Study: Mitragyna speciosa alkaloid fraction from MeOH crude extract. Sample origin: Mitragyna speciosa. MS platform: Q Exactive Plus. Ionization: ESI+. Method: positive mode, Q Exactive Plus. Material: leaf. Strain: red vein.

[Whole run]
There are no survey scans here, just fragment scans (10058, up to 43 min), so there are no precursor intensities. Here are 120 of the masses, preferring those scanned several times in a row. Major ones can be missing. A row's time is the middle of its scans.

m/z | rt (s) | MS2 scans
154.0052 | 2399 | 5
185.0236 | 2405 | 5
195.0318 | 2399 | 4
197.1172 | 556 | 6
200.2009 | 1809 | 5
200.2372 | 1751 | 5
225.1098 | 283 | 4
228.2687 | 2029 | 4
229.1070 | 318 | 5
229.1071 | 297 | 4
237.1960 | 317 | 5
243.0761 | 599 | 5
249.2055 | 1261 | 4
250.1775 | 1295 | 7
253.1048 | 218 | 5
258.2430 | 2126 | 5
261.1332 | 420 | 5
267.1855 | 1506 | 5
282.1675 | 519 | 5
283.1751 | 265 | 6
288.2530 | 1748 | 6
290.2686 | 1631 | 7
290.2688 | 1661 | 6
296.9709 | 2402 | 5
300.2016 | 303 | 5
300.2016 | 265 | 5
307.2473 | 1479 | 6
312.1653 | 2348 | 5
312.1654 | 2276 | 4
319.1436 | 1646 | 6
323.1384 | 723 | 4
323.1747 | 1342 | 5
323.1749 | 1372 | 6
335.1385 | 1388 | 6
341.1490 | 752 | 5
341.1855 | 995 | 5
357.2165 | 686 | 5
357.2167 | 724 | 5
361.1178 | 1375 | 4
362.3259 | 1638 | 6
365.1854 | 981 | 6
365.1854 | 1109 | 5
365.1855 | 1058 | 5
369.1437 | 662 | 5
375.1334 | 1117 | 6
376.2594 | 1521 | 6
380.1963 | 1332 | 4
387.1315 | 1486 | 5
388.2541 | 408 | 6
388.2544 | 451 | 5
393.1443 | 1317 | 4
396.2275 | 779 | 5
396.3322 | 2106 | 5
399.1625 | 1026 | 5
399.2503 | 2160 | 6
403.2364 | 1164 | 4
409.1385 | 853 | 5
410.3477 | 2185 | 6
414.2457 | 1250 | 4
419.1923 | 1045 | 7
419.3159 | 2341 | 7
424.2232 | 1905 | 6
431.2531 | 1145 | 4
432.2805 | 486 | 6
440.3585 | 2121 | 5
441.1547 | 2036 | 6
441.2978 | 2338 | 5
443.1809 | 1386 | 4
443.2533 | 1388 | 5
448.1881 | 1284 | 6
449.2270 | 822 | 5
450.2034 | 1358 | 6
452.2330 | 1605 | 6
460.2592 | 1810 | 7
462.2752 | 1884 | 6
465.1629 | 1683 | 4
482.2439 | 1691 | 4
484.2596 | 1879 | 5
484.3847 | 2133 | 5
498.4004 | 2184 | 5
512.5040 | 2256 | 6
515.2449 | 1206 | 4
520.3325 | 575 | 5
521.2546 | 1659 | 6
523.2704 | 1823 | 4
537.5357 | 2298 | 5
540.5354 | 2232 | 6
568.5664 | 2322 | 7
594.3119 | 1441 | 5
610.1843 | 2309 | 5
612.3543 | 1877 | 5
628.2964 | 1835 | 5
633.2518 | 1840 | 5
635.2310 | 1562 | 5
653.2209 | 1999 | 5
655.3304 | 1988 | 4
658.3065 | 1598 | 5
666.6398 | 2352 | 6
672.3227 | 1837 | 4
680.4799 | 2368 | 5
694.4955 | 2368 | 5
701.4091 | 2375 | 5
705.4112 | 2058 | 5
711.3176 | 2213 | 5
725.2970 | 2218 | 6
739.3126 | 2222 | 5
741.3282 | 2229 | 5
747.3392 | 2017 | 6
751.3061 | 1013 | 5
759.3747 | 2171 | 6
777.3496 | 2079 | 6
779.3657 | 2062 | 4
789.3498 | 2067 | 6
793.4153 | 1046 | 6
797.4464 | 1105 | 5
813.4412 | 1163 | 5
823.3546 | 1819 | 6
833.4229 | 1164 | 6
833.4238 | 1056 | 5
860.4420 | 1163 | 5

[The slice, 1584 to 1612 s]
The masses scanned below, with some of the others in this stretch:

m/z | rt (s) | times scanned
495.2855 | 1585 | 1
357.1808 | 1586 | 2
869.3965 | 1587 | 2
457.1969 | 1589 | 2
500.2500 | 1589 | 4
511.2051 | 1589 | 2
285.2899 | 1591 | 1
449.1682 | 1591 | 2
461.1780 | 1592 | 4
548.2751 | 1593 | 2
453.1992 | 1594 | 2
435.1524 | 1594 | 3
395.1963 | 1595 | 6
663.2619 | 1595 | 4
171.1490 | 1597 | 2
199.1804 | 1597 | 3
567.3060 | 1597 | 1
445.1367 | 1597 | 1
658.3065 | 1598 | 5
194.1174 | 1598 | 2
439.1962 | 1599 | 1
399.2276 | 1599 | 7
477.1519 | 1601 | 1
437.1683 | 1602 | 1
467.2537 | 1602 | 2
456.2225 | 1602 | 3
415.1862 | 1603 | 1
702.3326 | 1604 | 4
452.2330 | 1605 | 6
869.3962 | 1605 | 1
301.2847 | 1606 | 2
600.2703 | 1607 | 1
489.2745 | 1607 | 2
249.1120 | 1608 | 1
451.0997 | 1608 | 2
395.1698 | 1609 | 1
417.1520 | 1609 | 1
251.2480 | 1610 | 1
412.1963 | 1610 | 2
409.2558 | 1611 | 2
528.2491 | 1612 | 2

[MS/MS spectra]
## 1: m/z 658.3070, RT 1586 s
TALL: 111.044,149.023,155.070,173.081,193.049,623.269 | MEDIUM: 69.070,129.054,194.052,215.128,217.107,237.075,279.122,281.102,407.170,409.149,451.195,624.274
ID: Ion formula probably C31H48NO14+. (p = 0.56).
Peaks: 623.269 = C31H43O13+; 451.195 = C23H31O9+; 409.149 = C20H25O9+; 407.170 = C21H27O8+; 281.102 = C14H17O6+; 279.122 = C15H19O5+; 237.075 = C12H13O5+; 217.107 = C10H17O5+; 215.128 = C11H19O4+; 193.049 = C10H9O4+; 173.081 = C8H13O4+; 155.070 = C8H11O3+; 149.023 = C8H5O3+; 129.054 = C6H9O3+; 111.044 = C6H7O2+; 69.070 = C5H9+

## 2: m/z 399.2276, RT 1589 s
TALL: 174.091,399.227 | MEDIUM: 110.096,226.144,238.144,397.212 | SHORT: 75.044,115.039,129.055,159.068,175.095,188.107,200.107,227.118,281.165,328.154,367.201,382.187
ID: Level 3: C23H30N2O4 | [M+H]+ | Mitragynine or isomer | CCC1CN2CCc3c([nH]c4cccc(OC)c34)C2CC1C(=COC)C(=O)OC.
Peaks: 399.227 = precursor; 367.201 = C22H27N2O3+; 328.154 = C19H22NO4+; 238.144 = C13H20NO3+; 226.144 = C12H20NO3+; 200.107 = C13H14NO+; 188.107 = C12H14NO+; 174.091 = C11H12NO+; 129.055 = C6H9O3+; 110.096 = C7H12N+

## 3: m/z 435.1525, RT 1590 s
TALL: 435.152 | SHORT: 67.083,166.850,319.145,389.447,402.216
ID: Ion formula probably C22H24N2NaO6+. This ion alone may not settle the call.

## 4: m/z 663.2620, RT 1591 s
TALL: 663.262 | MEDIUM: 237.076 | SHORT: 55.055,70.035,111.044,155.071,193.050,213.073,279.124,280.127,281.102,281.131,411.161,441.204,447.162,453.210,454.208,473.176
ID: Low-mass fragments fit 155.071 C8H11O3+, 55.055 C4H7+. No formula scored well. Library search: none.

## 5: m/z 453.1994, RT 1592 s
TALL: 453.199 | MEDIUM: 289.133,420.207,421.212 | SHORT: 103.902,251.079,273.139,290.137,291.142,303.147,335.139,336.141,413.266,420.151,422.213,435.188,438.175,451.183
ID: Composition C23H30N2NaO6+; not identified further. This ion alone may not settle the call.

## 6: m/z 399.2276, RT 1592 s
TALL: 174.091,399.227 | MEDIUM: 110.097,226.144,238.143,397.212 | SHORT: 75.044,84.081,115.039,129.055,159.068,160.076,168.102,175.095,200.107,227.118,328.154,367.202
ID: Tentative: Mitragynine (C23H30N2O4, [M+H]+), CCC1CN2CCc3c([nH]c4cccc(OC)c34)C2CC1C(=COC)C(=O)OC, or a close isomer.
Peaks: 399.227 = precursor; 367.202 = C22H27N2O3+; 328.154 = C19H22NO4+; 238.143 = C13H20NO3+; 226.144 = C12H20NO3+; 200.107 = C13H14NO+; 174.091 = C11H12NO+; 168.102 = C9H14NO2+; 160.076 = C10H10NO+; 129.055 = C6H9O3+; 110.097 = C7H12N+; 84.081 = C5H10N+

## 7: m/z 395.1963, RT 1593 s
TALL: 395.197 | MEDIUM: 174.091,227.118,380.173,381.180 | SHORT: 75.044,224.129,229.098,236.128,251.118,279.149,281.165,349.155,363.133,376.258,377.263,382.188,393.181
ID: Likely formula C23H26N2O4 ([M+H]+, ion C23H27N2O4+). (p = 0.85).
Peaks: 395.197 = precursor; 382.188 = C22H26N2O4+•; 381.180 = C22H25N2O4+; 380.173 = C22H24N2O4+•; 349.155 = C21H21N2O3+; 281.165 = C18H21N2O+; 279.149 = C18H19N2O+; 251.118 = C16H15N2O+; 236.128 = C13H18NO3+; 229.098 = C13H13N2O2+; 227.118 = C14H15N2O+; 224.129 = C12H18NO3+; 174.091 = C11H12NO+; 75.044 = C3H7O2+

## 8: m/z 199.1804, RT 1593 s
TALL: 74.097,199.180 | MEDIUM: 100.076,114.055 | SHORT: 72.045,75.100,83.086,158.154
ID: Likely formula C11H22N2O ([M+H]+, ion C11H23N2O+). (p = 0.95). Class: Organic carbonic acids and derivatives.
Ranked candidates for C11H22N2O [M+H]+: 3-cyclohexyl-1,1-diethylurea, CCN(CC)C(=O)NC1CCCCC1, p=0.20; none of these, p=0.80
Peaks: 199.180 = precursor; 100.076 = C5H10NO+; 83.086 = C6H11+; 74.097 = C4H12N+; 72.045 = C3H6NO+

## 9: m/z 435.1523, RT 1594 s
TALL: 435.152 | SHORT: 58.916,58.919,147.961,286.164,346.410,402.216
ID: Ion formula probably C22H24N2NaO6+. This ion alone may not settle the call.

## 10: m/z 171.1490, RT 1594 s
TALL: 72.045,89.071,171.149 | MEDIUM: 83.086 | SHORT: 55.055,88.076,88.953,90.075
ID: Likely formula C9H18N2O ([M+H]+, ion C9H19N2O+). (p = 0.90).
Ranked candidates for C9H18N2O [M+H]+: 3-Cyclohexyl-1,1-dimethylurea, CN(C)C(=O)NC1CCCCC1, p=0.14; none of these, p=0.86
Peaks: 171.149 = precursor; 89.071 = C3H9N2O+; 83.086 = C6H11+; 72.045 = C3H6NO+; 55.055 = C4H7+

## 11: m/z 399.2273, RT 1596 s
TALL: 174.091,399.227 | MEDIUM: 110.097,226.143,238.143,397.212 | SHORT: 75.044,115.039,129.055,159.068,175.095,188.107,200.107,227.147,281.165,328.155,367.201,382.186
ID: Tentative: Mitragynine (C23H30N2O4, [M+H]+), CCC1CN2CCc3c([nH]c4cccc(OC)c34)C2CC1C(=COC)C(=O)OC, or a close isomer.
Peaks: 399.227 = precursor; 367.201 = C22H27N2O3+; 328.155 = C19H22NO4+; 238.143 = C13H20NO3+; 226.143 = C12H20NO3+; 200.107 = C13H14NO+; 188.107 = C12H14NO+; 174.091 = C11H12NO+; 129.055 = C6H9O3+; 110.097 = C7H12N+

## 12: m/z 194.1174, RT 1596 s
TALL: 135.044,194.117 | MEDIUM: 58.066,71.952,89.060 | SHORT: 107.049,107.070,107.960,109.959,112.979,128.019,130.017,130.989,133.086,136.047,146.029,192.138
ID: Ion formula probably C11H16NO2+. This spectrum alone may not be enough to confirm it. (p = 0.77).
Peaks: 194.117 = precursor; 135.044 = C8H7O2+; 107.049 = C7H7O+; 58.066 = C3H8N+

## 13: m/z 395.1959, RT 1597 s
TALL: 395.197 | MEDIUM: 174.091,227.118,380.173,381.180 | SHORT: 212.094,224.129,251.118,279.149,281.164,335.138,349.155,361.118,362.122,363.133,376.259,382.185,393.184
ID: Likely formula C23H26N2O4 ([M+H]+, ion C23H27N2O4+). (p = 0.84).
Peaks: 395.197 = precursor; 381.180 = C22H25N2O4+; 380.173 = C22H24N2O4+•; 349.155 = C21H21N2O3+; 335.138 = C20H19N2O3+; 281.164 = C18H21N2O+; 279.149 = C18H19N2O+; 251.118 = C16H15N2O+; 227.118 = C14H15N2O+; 224.129 = C12H18NO3+; 212.094 = C13H12N2O+•; 174.091 = C11H12NO+

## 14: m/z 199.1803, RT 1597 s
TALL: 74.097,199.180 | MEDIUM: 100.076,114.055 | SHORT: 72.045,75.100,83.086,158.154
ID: Likely formula C11H22N2O ([M+H]+, ion C11H23N2O+). (p = 0.95).
Ranked candidates for C11H22N2O [M+H]+: 3-cyclohexyl-1,1-diethylurea, CCN(CC)C(=O)NC1CCCCC1, p=0.20; none of these, p=0.80
Peaks: 199.180 = precursor; 100.076 = C5H10NO+; 83.086 = C6H11+; 74.097 = C4H12N+; 72.045 = C3H6NO+

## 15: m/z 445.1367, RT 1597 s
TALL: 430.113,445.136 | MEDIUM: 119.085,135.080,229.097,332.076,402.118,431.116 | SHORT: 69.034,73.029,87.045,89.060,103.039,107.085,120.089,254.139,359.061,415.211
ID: Low-mass fragments fit 119.085 C9H11+, 89.060 C4H9O2+, 87.045 C4H7O2+. Formula candidates: C21H25N4O3S2+ 0.11. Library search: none.

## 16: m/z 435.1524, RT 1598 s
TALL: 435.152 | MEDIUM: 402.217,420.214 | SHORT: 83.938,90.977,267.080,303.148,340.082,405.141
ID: Ion formula probably C22H24N2NaO6+. This ion alone may not settle the call.

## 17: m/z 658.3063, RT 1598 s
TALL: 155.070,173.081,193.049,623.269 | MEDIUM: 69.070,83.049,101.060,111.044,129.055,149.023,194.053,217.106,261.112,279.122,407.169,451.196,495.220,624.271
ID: Ion formula probably C31H48NO14+. (p = 0.56).
Peaks: 623.269 = C31H43O13+; 495.220 = C25H35O10+; 451.196 = C23H31O9+; 407.169 = C21H27O8+; 279.122 = C15H19O5+; 261.112 = C15H17O4+; 217.106 = C10H17O5+; 193.049 = C10H9O4+; 173.081 = C8H13O4+; 155.070 = C8H11O3+; 149.023 = C8H5O3+; 129.055 = C6H9O3+; 111.044 = C6H7O2+; 101.060 = C5H9O2+; 83.049 = C5H7O+; 69.070 = C5H9+

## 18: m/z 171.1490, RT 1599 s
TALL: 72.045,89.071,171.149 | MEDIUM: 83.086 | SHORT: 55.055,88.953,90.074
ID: Likely formula C9H18N2O ([M+H]+, ion C9H19N2O+). (p = 0.90).
Ranked candidates for C9H18N2O [M+H]+: 3-Cyclohexyl-1,1-dimethylurea, CN(C)C(=O)NC1CCCCC1, p=0.14; none of these, p=0.86
Peaks: 171.149 = precursor; 89.071 = C3H9N2O+; 83.086 = C6H11+; 72.045 = C3H6NO+; 55.055 = C4H7+

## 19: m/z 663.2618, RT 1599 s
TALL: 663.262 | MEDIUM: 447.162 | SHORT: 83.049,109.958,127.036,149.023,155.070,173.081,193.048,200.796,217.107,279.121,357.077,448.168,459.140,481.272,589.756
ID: Ion formula probably C31H44NaO14+. (p = 0.68).
Peaks: 663.262 = precursor; 447.162 = C21H28NaO9+; 279.121 = C13H20NaO5+; 217.107 = C10H17O5+; 193.048 = C8H10NaO4+; 173.081 = C8H13O4+; 155.070 = C8H11O3+; 149.023 = C8H5O3+; 127.036 = C4H8NaO3+; 83.049 = C5H7O+

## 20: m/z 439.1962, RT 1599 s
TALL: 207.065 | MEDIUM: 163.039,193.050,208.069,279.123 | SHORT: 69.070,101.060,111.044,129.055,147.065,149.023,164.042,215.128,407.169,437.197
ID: Ion formula probably C22H31O9+. (p = 0.57).
Peaks: 279.123 = C15H19O5+; 215.128 = C11H19O4+; 207.065 = C11H11O4+; 193.050 = C10H9O4+; 163.039 = C9H7O3+; 129.055 = C6H9O3+; 111.044 = C6H7O2+; 101.060 = C5H9O2+; 69.070 = C5H9+

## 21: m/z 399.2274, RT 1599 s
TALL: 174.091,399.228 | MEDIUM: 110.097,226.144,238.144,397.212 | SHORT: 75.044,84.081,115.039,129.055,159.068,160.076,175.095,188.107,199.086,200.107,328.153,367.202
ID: C23H30N2O4, [M+H]+: Mitragynine or an isomer (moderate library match). CCC1CN2CCc3c([nH]c4cccc(OC)c34)C2CC1C(=COC)C(=O)OC.
Peaks: 399.228 = precursor; 367.202 = C22H27N2O3+; 328.153 = C19H22NO4+; 238.144 = C13H20NO3+; 226.144 = C12H20NO3+; 200.107 = C13H14NO+; 188.107 = C12H14NO+; 174.091 = C11H12NO+; 160.076 = C10H10NO+; 129.055 = C6H9O3+; 110.097 = C7H12N+; 84.081 = C5H10N+

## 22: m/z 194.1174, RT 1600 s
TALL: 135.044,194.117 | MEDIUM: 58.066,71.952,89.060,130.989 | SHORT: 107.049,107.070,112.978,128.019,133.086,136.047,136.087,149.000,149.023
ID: Ion formula probably C11H16NO2+. This spectrum alone may not be enough to confirm it. (p = 0.76).
Peaks: 194.117 = precursor; 135.044 = C8H7O2+; 107.049 = C7H7O+; 58.066 = C3H8N+

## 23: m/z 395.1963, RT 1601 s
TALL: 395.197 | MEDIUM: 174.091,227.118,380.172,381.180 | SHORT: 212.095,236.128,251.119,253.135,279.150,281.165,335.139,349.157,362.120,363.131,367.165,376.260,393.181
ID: Likely formula C23H26N2O4 ([M+H]+, ion C23H27N2O4+). (p = 0.85).
Peaks: 395.197 = precursor; 381.180 = C22H25N2O4+; 380.172 = C22H24N2O4+•; 367.165 = C21H23N2O4+; 349.157 = C21H21N2O3+; 335.139 = C20H19N2O3+; 281.165 = C18H21N2O+; 279.150 = C18H19N2O+; 253.135 = C16H17N2O+; 251.119 = C16H15N2O+; 236.128 = C13H18NO3+; 227.118 = C14H15N2O+; 212.095 = C13H12N2O+•; 174.091 = C11H12NO+

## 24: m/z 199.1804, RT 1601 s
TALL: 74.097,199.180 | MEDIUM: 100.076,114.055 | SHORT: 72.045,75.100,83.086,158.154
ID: Likely formula C11H22N2O ([M+H]+, ion C11H23N2O+). (p = 0.95). Class: Organic carbonic acids and derivatives.
Ranked candidates for C11H22N2O [M+H]+: 3-cyclohexyl-1,1-diethylurea, CCN(CC)C(=O)NC1CCCCC1, p=0.20; none of these, p=0.80
Peaks: 199.180 = precursor; 158.154 = C9H20NO+; 100.076 = C5H10NO+; 83.086 = C6H11+; 74.097 = C4H12N+; 72.045 = C3H6NO+

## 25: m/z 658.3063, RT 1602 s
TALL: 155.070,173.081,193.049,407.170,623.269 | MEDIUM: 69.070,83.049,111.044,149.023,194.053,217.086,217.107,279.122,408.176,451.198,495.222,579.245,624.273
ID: Ion formula probably C31H48NO14+. (p = 0.56).
Peaks: 623.269 = C31H43O13+; 579.245 = C29H39O12+; 495.222 = C25H35O10+; 451.198 = C23H31O9+; 407.170 = C21H27O8+; 279.122 = C15H19O5+; 217.107 = C10H17O5+; 217.086 = C13H13O3+; 193.049 = C10H9O4+; 173.081 = C8H13O4+; 155.070 = C8H11O3+; 149.023 = C8H5O3+; 111.044 = C6H7O2+; 83.049 = C5H7O+; 69.070 = C5H9+

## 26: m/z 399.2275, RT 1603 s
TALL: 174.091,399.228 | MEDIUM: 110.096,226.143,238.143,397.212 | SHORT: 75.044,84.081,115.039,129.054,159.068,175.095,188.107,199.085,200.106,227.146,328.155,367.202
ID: Formula C23H30N2O4, ion [M+H]+. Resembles Mitragynine (CCC1CN2CCc3c([nH]c4cccc(OC)c34)C2CC1C(=COC)C(=O)OC) but not peak for peak; possibly an isomer.
Peaks: 399.228 = precursor; 367.202 = C22H27N2O3+; 328.155 = C19H22NO4+; 238.143 = C13H20NO3+; 226.143 = C12H20NO3+; 200.106 = C13H14NO+; 188.107 = C12H14NO+; 174.091 = C11H12NO+; 129.054 = C6H9O3+; 110.096 = C7H12N+; 84.081 = C5H10N+

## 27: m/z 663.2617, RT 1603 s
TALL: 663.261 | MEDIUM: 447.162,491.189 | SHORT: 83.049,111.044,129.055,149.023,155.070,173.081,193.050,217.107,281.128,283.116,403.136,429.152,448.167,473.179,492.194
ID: Ion formula probably C31H44NaO14+. (p = 0.77).
Peaks: 663.261 = precursor; 447.162 = C21H28NaO9+; 429.152 = C21H26NaO8+; 403.136 = C19H24NaO8+; 217.107 = C10H17O5+; 193.050 = C10H9O4+; 173.081 = C8H13O4+; 155.070 = C8H11O3+; 149.023 = C8H5O3+; 129.055 = C6H9O3+; 111.044 = C6H7O2+; 83.049 = C5H7O+

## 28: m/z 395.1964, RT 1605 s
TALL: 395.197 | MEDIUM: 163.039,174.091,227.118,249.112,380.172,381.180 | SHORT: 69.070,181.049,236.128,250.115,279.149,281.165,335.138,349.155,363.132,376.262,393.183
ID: Likely formula C23H26N2O4 ([M+H]+, ion C23H27N2O4+). (p = 0.86).
Peaks: 395.197 = precursor; 381.180 = C22H25N2O4+; 380.172 = C22H24N2O4+•; 349.155 = C21H21N2O3+; 335.138 = C20H19N2O3+; 281.165 = C18H21N2O+; 279.149 = C18H19N2O+; 249.112 = C14H17O4+; 236.128 = C13H18NO3+; 227.118 = C14H15N2O+; 181.049 = C9H9O4+; 174.091 = C11H12NO+; 163.039 = C9H7O3+; 69.070 = C5H9+

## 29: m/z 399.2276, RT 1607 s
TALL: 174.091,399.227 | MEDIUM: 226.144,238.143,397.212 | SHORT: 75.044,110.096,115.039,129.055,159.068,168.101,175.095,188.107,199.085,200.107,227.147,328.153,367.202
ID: C23H30N2O4, [M+H]+: Mitragynine or an isomer (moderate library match). c12cccc(OC)c1c1c([nH]2)C2CC(C(=COC)C(=O)OC)C(CC)CN2CC1.
Peaks: 399.227 = precursor; 367.202 = C22H27N2O3+; 328.153 = C19H22NO4+; 238.143 = C13H20NO3+; 226.144 = C12H20NO3+; 200.107 = C13H14NO+; 188.107 = C12H14NO+; 174.091 = C11H12NO+; 168.101 = C9H14NO2+; 129.055 = C6H9O3+; 110.096 = C7H12N+

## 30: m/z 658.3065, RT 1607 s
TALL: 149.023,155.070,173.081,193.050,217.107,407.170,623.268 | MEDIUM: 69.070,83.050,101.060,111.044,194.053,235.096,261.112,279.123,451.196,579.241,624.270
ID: Ion formula probably C31H48NO14+. (p = 0.56).
Peaks: 623.268 = C31H43O13+; 579.241 = C29H39O12+; 451.196 = C23H31O9+; 407.170 = C21H27O8+; 279.123 = C15H19O5+; 261.112 = C15H17O4+; 235.096 = C13H15O4+; 217.107 = C10H17O5+; 193.050 = C10H9O4+; 173.081 = C8H13O4+; 155.070 = C8H11O3+; 149.023 = C8H5O3+; 111.044 = C6H7O2+; 101.060 = C5H9O2+; 83.050 = C5H7O+; 69.070 = C5H9+

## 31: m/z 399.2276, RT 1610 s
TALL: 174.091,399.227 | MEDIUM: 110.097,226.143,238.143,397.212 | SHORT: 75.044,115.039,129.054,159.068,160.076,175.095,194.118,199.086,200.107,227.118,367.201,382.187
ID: Formula C23H30N2O4, ion [M+H]+. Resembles Mitragynine (CCC1CN2CCc3c([nH]c4cccc(OC)c34)C2CC1C(=COC)C(=O)OC) but not peak for peak; possibly an isomer.
Peaks: 399.227 = precursor; 367.201 = C22H27N2O3+; 238.143 = C13H20NO3+; 226.143 = C12H20NO3+; 200.107 = C13H14NO+; 194.118 = C11H16NO2+; 174.091 = C11H12NO+; 160.076 = C10H10NO+; 129.054 = C6H9O3+; 110.097 = C7H12N+; 75.044 = C3H7O2+

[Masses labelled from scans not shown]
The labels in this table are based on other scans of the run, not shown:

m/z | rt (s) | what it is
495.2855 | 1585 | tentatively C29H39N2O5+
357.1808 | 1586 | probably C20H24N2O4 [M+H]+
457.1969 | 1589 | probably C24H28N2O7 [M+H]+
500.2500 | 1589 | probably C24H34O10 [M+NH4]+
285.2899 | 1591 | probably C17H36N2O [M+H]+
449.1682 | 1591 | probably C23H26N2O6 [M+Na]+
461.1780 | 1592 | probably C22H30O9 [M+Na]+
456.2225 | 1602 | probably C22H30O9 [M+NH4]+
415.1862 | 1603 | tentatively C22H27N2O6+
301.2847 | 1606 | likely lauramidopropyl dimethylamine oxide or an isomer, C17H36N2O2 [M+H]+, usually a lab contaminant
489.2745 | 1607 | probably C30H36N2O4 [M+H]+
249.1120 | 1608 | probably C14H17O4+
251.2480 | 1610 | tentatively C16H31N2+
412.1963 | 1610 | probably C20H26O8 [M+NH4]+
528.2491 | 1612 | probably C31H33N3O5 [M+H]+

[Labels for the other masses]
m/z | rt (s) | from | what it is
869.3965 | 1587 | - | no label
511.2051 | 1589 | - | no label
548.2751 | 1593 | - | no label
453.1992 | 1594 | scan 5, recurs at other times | probably C23H30N2NaO6+ (perhaps background, or a peak's tail)
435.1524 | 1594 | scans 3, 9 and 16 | tentatively C22H24N2NaO6+
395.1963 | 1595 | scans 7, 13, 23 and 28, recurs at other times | probably C23H26N2O4 [M+H]+ (perhaps background, or a peak's tail)
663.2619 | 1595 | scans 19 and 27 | tentatively C31H44NaO14+
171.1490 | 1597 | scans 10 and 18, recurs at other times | probably C9H18N2O [M+H]+ (perhaps background, or a peak's tail)
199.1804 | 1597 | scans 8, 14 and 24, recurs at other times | probably C11H22N2O [M+H]+ (perhaps background, or a peak's tail)
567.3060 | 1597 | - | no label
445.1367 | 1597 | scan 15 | no label
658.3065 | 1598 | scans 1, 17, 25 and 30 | tentatively C31H48NO14+
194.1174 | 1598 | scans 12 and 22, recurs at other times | tentatively C11H16NO2+ (perhaps background, or a peak's tail)
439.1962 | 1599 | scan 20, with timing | probably [M+H]+ of the molecule that gives 456.2225 (C22H30O9)
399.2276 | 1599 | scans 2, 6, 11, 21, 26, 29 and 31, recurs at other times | tentatively Mitragynine or an isomer, C23H30N2O4 [M+H]+ (perhaps background, or a peak's tail)
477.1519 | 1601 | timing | probably [M+K]+ of the molecule that gives 456.2225 (C22H30O9)
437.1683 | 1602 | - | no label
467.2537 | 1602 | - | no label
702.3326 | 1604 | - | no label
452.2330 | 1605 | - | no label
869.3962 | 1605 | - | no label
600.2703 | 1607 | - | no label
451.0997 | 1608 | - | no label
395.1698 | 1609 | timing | probably [M+H]+ of the molecule that gives 412.1963 (C20H26O8)
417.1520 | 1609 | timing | probably [M+Na]+ of the molecule that gives 412.1963 (C20H26O8)
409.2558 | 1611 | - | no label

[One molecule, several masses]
- At 1602 s, 3 masses probably come from one molecule, C22H30O9: 456.2225 [M+NH4]+, 439.1962 [M+H]+ and 477.1519 [M+K]+.
- At 1610 s, 3 masses probably come from one molecule, C20H26O8: 412.1963 [M+NH4]+, 395.1698 [M+H]+ and 417.1520 [M+Na]+.